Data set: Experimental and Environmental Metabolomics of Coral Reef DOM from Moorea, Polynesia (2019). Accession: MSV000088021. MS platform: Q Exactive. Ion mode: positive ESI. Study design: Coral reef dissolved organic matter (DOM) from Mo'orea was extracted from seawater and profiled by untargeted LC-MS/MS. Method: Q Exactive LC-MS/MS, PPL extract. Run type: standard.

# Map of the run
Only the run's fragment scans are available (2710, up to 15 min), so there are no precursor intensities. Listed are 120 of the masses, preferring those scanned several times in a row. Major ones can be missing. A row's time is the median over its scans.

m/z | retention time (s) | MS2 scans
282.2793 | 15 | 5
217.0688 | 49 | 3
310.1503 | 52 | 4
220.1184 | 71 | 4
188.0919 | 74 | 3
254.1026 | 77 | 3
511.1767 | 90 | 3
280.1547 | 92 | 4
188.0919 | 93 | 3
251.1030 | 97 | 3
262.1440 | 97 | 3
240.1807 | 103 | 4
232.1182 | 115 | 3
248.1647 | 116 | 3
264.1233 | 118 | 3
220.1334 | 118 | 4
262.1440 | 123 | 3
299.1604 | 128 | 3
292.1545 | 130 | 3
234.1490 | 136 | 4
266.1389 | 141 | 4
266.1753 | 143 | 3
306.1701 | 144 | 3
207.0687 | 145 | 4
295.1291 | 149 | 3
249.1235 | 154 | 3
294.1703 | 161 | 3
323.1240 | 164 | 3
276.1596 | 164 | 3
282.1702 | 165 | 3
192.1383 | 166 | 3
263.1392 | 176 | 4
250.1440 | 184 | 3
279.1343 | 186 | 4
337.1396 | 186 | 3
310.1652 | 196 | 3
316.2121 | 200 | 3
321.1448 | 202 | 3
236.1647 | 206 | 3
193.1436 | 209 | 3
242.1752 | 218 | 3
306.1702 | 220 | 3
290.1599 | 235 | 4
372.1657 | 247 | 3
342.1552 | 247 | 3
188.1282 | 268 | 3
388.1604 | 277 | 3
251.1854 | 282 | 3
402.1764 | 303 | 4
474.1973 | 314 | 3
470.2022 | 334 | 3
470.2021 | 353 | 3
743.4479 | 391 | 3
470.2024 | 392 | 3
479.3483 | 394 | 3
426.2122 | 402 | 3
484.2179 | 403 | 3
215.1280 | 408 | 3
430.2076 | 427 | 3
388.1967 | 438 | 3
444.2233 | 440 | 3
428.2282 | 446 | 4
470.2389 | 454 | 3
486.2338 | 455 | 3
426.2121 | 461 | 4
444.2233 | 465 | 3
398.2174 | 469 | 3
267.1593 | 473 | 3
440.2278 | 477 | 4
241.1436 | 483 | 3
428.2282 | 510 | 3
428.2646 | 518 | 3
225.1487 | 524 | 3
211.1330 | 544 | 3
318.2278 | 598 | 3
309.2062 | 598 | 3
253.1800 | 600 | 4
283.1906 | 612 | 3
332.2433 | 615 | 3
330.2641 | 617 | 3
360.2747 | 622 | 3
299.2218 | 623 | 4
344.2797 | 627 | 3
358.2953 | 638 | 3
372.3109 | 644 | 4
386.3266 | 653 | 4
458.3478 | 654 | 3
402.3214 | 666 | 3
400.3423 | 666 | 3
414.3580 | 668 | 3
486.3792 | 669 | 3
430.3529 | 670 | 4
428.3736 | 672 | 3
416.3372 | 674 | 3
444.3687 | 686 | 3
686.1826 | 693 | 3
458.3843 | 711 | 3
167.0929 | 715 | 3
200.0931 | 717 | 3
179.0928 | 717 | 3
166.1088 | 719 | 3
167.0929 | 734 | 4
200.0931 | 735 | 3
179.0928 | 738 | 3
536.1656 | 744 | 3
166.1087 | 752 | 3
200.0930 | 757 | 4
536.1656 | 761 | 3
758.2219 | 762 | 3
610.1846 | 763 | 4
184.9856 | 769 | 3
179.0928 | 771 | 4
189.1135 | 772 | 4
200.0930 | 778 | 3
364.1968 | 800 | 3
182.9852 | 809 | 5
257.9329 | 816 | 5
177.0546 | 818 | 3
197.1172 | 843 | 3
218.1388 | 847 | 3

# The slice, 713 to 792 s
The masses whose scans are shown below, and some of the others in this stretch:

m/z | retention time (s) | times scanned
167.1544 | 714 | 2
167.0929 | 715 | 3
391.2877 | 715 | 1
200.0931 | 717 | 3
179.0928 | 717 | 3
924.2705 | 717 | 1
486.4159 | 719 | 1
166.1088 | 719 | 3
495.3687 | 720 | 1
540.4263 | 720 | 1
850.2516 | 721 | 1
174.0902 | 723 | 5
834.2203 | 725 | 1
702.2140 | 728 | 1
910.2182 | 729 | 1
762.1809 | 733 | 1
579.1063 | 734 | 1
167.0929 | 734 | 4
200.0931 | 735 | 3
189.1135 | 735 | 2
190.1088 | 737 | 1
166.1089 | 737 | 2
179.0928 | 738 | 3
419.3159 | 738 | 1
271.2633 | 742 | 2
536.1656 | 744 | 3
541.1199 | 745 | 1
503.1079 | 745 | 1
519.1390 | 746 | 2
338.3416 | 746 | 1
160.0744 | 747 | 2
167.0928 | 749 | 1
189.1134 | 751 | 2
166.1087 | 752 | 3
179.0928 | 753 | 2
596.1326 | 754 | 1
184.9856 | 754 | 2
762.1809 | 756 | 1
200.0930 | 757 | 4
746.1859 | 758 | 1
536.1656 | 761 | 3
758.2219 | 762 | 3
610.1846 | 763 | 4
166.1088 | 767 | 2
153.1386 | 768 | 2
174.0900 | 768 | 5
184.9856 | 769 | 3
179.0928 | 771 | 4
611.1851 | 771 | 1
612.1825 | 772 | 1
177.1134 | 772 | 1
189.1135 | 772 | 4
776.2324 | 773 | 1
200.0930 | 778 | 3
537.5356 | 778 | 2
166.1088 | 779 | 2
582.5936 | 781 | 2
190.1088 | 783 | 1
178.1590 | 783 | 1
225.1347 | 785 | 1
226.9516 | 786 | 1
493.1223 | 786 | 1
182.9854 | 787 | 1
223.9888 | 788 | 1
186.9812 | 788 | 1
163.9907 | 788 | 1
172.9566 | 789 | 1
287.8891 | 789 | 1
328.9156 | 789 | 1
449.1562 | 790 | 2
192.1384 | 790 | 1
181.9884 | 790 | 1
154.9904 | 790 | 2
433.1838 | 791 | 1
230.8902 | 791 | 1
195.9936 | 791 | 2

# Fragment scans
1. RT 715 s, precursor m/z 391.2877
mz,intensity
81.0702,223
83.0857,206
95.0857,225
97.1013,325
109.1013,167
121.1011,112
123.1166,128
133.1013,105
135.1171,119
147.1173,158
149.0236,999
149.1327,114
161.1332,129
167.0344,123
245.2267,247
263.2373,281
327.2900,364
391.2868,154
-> Low-mass fragments fit 149.1327 C11H17+, 147.1173 C11H15+, 135.1171 C10H15+, 133.1013 C10H13+, 123.1166 C9H15+, 121.1011 C9H13+, 109.1013 C8H13+, 97.1013 C7H13+, 95.0857 C7H11+, 83.0857 C6H11+, 81.0702 C6H9+. Tentative formulas, best first: C21H43O4S+, score 0.44. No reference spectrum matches.

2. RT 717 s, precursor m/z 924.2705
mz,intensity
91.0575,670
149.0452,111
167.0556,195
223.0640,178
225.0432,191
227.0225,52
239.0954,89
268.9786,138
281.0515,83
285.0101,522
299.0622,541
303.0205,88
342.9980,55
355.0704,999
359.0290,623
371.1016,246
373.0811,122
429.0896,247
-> Reads as siloxane background ion.

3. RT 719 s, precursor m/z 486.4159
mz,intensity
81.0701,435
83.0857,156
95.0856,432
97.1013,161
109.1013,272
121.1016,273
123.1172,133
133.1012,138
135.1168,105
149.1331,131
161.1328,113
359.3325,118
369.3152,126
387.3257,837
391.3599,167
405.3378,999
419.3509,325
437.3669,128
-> C28H56NO5+; most likely C28H52O5 as [M+NH4]+. No structure assigned.
Peak formulas, by exact mass: 81.0701 C6H9+; 83.0857 C6H11+; 95.0856 C7H11+; 97.1013 C7H13+; 109.1013 C8H13+; 121.1016 C9H13+; 123.1172 C9H15+; 133.1012 C10H13+; 135.1168 C10H15+; 149.1331 C11H17+; 161.1328 C12H17+; 369.3152 C26H41O+; 387.3257 C26H43O2+; 405.3378 C26H45O3+

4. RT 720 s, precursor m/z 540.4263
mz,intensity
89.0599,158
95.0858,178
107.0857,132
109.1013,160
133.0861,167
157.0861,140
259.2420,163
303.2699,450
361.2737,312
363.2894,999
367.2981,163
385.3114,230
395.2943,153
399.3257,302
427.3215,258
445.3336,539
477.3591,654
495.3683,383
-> C31H58NO6+; most likely C31H54O6 as [M+NH4]+. No structure assigned.
Peak formulas, by exact mass: 95.0858 C7H11+; 107.0857 C8H11+; 109.1013 C8H13+; 157.0861 C8H13O3+; 259.2420 C19H31+; 363.2894 C23H39O3+; 427.3215 C28H43O3+; 477.3591 C29H49O5+; 495.3683 C29H51O6+ (C2H7N lost)

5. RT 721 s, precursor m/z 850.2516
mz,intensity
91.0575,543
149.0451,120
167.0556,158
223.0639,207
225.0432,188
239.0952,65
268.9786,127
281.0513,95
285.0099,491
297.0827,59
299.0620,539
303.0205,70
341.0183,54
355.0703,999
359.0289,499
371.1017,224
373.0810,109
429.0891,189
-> Reads as siloxane background ion.

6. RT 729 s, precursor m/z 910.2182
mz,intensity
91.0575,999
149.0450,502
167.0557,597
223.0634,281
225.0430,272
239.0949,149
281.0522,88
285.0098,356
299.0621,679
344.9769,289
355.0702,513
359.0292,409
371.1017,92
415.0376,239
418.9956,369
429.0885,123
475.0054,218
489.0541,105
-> Reads as siloxane background ion.

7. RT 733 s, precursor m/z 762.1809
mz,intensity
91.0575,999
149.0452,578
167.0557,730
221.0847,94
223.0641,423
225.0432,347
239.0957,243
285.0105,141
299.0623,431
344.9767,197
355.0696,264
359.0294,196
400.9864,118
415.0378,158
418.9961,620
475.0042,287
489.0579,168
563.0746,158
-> Reads as siloxane background ion.

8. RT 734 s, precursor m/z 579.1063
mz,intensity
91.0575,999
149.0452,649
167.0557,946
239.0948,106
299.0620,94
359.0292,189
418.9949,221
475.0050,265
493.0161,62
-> Reads as siloxane background ion.

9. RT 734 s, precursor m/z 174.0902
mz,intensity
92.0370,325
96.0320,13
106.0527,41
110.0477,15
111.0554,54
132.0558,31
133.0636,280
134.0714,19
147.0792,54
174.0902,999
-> Losses from the precursor: HCN to 147.0792. Low-mass fragments fit 134.0714 C7H8N3+, 132.0558 C7H6N3+. No formula scored well. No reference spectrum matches.

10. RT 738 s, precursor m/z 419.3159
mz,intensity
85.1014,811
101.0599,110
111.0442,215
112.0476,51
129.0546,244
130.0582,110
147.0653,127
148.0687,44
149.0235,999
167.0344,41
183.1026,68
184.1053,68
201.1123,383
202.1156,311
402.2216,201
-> Tentatively Diisononyl phthalate, CC(C)CCCCCCOC(=O)c1ccccc1C(=O)OCCCCCCC(C)C or a related isomer (C26H42O4, [M+H]+). Class: Benzene and substituted derivatives.
Candidates for C26H42O4 [M+H]+, with the chance of each: Diisononyl phthalate, CC(C)CCCCCCOC(=O)c1ccccc1C(=O)OCCCCCCC(C)C (0.06); Octyl decyl phthalate, CCCCCCCCCCOC(=O)c1ccccc1C(=O)OCCCCCCCC (0.05); bis(2-methyloctyl) benzene-1,2-dicarboxylate, CCCCCCC(C)COC(=O)c1ccccc1C(=O)OCC(C)CCCCCC (0.04); bis(4,5-dimethylheptyl) benzene-1,2-dicarboxylate, CCC(C)C(C)CCCOC(=O)c1ccccc1C(=O)OCCCC(C)C(C)CC (0.04); bis(2-ethylheptyl) benzene-1,2-dicarboxylate, CCCCCC(CC)COC(=O)c1ccccc1C(=O)OCC(CC)CCCCC (0.04); not listed (0.77)
Peak formulas, by exact mass: 85.1014 C6H13+; 101.0599 C5H9O2+; 111.0442 C6H7O2+; 129.0546 C6H9O3+; 147.0653 C6H11O4+; 149.0235 C8H5O3+; 167.0344 C8H7O4+; 183.1026 C10H15O3+; 201.1123 C10H17O4+

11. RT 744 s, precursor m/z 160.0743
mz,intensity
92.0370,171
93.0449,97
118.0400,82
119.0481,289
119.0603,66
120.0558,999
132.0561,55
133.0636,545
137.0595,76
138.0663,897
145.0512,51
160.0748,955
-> Losses from the precursor: HCN to 133.0636. Low-mass fragments fit 145.0512 C7H5N4+, 132.0561 C7H6N3+, 120.0558 C6H6N3+, 119.0603 C7H7N2+, 118.0400 C6H4N3+, 93.0449 C5H5N2+. No formula scored well. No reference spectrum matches.

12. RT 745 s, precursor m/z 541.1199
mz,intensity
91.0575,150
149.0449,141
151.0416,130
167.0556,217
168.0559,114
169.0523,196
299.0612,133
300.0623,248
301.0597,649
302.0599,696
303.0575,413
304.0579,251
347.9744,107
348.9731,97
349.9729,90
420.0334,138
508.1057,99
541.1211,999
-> Low-mass fragments fit 168.0559 C10H6N3+, 149.0449 C5H9O5+. No formula scored well. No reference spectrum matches.

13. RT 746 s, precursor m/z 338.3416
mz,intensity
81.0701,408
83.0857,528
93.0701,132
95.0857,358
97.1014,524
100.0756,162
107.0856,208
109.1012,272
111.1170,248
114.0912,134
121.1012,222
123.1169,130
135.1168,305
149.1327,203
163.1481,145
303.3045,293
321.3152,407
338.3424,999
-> C22H44NO+; most likely C22H43NO as [M+H]+. No structure assigned. Class: Fatty Acyls.
Peak formulas, by exact mass: 81.0701 C6H9+; 83.0857 C6H11+; 93.0701 C7H9+; 95.0857 C7H11+; 97.1014 C7H13+; 100.0756 C5H10NO+; 107.0856 C8H11+; 109.1012 C8H13+; 111.1170 C8H15+; 114.0912 C6H12NO+; 121.1012 C9H13+; 123.1169 C9H15+; 135.1168 C10H15+; 149.1327 C11H17+; 163.1481 C12H19+; 303.3045 C22H39+ (H2O + NH3 lost); 321.3152 C22H41O+ (NH3 lost); 338.3424 precursor

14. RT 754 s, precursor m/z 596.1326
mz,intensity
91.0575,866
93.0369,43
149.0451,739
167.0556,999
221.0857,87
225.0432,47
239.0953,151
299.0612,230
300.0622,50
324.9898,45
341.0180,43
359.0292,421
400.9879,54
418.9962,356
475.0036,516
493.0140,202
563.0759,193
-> Reads as siloxane background ion.

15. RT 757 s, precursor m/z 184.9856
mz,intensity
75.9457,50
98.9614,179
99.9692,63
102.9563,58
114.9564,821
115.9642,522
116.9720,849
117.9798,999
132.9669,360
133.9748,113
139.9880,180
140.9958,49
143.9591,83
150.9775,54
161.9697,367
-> Reads as inorganic or metal-containing ion.

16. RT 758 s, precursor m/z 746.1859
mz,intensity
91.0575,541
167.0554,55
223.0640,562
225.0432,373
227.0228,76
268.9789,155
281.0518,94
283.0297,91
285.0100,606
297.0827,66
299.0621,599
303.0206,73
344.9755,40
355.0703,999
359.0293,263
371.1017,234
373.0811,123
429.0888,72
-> Reads as siloxane background ion.

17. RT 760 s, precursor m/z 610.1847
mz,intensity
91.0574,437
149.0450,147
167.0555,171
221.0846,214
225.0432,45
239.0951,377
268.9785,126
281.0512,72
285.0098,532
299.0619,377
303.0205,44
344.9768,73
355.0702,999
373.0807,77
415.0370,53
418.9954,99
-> Reads as siloxane background ion.

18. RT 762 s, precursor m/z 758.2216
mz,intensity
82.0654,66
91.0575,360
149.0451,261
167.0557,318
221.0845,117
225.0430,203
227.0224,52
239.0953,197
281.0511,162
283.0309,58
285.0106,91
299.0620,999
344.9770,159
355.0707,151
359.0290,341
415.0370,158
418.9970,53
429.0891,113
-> Low-mass fragments fit 149.0451 C5H9O5+, 82.0654 C5H8N+. No formula scored well. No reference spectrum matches.

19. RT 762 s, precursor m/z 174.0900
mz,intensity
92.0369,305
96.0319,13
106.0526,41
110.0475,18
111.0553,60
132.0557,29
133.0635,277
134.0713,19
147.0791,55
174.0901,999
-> Losses from the precursor: HCN to 147.0791. Low-mass fragments fit 134.0713 C7H8N3+, 132.0557 C7H6N3+. No formula scored well. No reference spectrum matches.

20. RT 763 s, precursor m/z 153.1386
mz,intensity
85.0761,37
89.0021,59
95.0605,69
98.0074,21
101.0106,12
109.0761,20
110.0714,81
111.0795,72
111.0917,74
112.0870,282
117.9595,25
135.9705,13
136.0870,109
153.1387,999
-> Ion formula probably C9H17N2+. This spectrum alone may not be enough to confirm it.

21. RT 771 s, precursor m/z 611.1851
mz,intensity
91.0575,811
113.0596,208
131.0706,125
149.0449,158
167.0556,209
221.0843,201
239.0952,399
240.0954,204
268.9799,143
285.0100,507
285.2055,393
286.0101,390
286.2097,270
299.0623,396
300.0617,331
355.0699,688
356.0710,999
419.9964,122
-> Low-mass fragments fit 149.0449 C5H9O5+, 131.0706 C6H11O3+, 113.0596 C6H9O2+. No formula scored well. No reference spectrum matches.

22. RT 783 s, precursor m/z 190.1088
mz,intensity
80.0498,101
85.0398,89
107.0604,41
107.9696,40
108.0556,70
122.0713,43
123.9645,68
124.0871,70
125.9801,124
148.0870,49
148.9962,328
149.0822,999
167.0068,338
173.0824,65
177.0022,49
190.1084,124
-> Ion formula C9H12N5+; adduct and structure open. This scan alone may not settle the call.
Peak formulas, by exact mass: 80.0498 C5H6N+; 107.0604 C6H7N2+ (C3H5N3 lost); 108.0556 C5H6N3+ (C4H6N2 lost); 122.0713 C6H8N3+ (C3H4N2 lost); 124.0871 C6H10N3+ (C3H2N2 lost); 148.0870 C8H10N3+ (CH2N2 lost); 149.0822 C7H9N4+ (C2H3N lost); 173.0824 C9H9N4+ (NH3 lost); 190.1084 precursor

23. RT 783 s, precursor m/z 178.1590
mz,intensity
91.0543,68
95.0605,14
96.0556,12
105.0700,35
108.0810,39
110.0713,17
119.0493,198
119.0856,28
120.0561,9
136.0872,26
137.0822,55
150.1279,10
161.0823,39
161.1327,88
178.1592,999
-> C12H20N+; most likely C12H19N as [M+H]+. No structure assigned.

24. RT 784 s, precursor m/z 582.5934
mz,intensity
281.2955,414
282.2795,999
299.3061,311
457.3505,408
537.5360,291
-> C36H76N3O2+; most likely C36H72N2O2 as [M+NH4]+. No structure assigned.
Candidates for C36H72N2O2 [M+NH4]+, with the chance of each: N-[2-(hexadecanoylamino)ethyl]octadecanamide, CCCCCCCCCCCCCCCCCC(=O)NCCNC(=O)CCCCCCCCCCCCCCC (0.37); not listed (0.63)
Peak formulas, by exact mass: 281.2955 C18H37N2+; 282.2795 C18H36NO+; 299.3061 C18H39N2O+; 537.5360 C34H69N2O2+ (C2H7N lost)

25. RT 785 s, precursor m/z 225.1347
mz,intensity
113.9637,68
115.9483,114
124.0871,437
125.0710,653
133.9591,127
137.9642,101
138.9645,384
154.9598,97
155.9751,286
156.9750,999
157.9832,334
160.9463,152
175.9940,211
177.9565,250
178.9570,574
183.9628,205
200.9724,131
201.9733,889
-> Ion formula probably C10H17N4O2+. This ion alone may not settle the call. Some main peaks are unassigned, so the spectrum may be mixed.

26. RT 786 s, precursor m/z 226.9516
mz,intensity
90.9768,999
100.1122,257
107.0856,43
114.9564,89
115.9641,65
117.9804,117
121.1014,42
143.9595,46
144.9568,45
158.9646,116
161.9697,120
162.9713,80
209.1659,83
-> Reads as salt cluster ion. This scan alone may not settle the call.

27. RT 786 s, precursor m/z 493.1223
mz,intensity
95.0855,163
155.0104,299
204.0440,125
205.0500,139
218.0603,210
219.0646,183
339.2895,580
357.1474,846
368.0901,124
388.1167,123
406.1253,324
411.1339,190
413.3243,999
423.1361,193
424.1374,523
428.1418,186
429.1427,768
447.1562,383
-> Low-mass fragments fit 95.0855 C7H11+. No formula scored well. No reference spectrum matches.

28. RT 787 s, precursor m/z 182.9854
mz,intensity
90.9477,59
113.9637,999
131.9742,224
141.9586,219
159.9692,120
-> Reads as inorganic or metal-containing ion.

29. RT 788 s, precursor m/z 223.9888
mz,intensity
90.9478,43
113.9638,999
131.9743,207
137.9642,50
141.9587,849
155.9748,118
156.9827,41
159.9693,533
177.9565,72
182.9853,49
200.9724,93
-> Reads as inorganic or metal-containing ion.

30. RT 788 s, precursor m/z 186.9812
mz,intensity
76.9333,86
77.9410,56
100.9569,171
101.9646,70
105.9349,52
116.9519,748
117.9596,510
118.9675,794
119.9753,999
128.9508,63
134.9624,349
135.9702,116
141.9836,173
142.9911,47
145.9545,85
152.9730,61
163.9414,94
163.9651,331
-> Reads as inorganic or metal-containing ion.

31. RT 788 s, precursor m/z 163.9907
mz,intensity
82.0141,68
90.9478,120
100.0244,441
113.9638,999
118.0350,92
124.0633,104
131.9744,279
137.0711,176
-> Reads as iron adduct ion (FeC5H6N3+).

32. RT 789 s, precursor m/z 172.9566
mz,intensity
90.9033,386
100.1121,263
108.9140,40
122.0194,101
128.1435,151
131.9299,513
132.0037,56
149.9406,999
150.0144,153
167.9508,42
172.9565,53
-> Reads as iron adduct ion (FeC4H6N2Cl+).

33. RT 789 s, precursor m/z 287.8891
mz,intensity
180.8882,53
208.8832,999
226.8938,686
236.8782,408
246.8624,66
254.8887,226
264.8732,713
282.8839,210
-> Reads as inorganic or metal-containing ion.

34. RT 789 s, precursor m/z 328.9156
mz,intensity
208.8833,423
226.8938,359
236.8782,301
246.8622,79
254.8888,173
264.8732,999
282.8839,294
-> Reads as inorganic or metal-containing ion.

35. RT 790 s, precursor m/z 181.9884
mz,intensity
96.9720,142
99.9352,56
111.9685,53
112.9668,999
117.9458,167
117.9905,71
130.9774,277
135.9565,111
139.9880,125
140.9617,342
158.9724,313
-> Reads as inorganic or metal-containing ion.

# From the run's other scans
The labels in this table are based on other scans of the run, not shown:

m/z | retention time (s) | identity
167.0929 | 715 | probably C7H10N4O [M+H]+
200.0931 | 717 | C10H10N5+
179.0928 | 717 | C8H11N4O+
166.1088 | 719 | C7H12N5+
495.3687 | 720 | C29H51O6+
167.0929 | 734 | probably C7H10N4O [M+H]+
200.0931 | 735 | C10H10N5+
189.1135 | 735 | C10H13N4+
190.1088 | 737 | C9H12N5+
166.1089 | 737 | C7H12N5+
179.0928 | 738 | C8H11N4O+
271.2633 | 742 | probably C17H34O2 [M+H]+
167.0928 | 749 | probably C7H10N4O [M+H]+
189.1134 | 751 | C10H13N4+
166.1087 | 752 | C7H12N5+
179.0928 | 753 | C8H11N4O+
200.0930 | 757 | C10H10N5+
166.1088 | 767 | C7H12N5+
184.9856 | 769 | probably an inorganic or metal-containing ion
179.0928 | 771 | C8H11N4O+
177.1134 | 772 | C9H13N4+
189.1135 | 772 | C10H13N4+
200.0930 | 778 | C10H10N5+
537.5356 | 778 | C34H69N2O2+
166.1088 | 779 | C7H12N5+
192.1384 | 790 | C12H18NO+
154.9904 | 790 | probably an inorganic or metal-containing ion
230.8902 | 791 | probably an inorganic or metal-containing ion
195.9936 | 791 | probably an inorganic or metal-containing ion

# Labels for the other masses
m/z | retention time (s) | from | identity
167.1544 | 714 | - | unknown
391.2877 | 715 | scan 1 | unknown
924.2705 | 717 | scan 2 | probably a siloxane background ion
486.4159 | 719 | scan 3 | probably C28H52O5 [M+NH4]+
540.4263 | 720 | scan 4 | probably C31H54O6 [M+NH4]+
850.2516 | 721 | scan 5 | probably a siloxane background ion
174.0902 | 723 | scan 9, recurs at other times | unknown (perhaps background, or a peak's tail)
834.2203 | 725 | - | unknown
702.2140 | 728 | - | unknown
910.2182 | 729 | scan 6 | probably a siloxane background ion
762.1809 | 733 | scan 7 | probably a siloxane background ion
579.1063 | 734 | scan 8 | probably a siloxane background ion
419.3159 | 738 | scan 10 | tentatively Diisononyl phthalate or an isomer, C26H42O4 [M+H]+, usually a lab contaminant
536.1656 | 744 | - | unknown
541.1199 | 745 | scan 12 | unknown
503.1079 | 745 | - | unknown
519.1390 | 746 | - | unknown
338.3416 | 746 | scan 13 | probably C22H43NO [M+H]+
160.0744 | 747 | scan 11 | unknown
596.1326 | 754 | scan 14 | probably a siloxane background ion
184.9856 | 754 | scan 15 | probably an inorganic or metal-containing ion
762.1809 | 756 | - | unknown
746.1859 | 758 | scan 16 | probably a siloxane background ion
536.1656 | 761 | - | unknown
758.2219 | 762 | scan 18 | unknown
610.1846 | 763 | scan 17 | probably a siloxane background ion
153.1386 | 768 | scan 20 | tentatively C9H17N2+
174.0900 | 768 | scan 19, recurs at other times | unknown (perhaps background, or a peak's tail)
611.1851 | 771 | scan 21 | unknown
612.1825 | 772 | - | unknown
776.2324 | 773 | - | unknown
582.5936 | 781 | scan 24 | probably C36H72N2O2 [M+NH4]+
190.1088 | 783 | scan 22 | probably C9H12N5+
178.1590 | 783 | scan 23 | probably C12H19N [M+H]+
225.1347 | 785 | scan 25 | tentatively C10H17N4O2+ (the spectrum may be mixed)
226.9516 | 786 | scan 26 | probably a salt cluster ion
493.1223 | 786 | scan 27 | unknown
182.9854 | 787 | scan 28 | probably an inorganic or metal-containing ion
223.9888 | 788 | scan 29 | probably an inorganic or metal-containing ion
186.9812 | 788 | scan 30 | probably an inorganic or metal-containing ion
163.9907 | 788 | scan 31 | probably an iron adduct ion
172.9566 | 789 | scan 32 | probably an iron adduct ion
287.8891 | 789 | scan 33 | probably an inorganic or metal-containing ion
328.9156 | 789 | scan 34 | probably an inorganic or metal-containing ion
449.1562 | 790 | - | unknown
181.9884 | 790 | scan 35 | probably an inorganic or metal-containing ion
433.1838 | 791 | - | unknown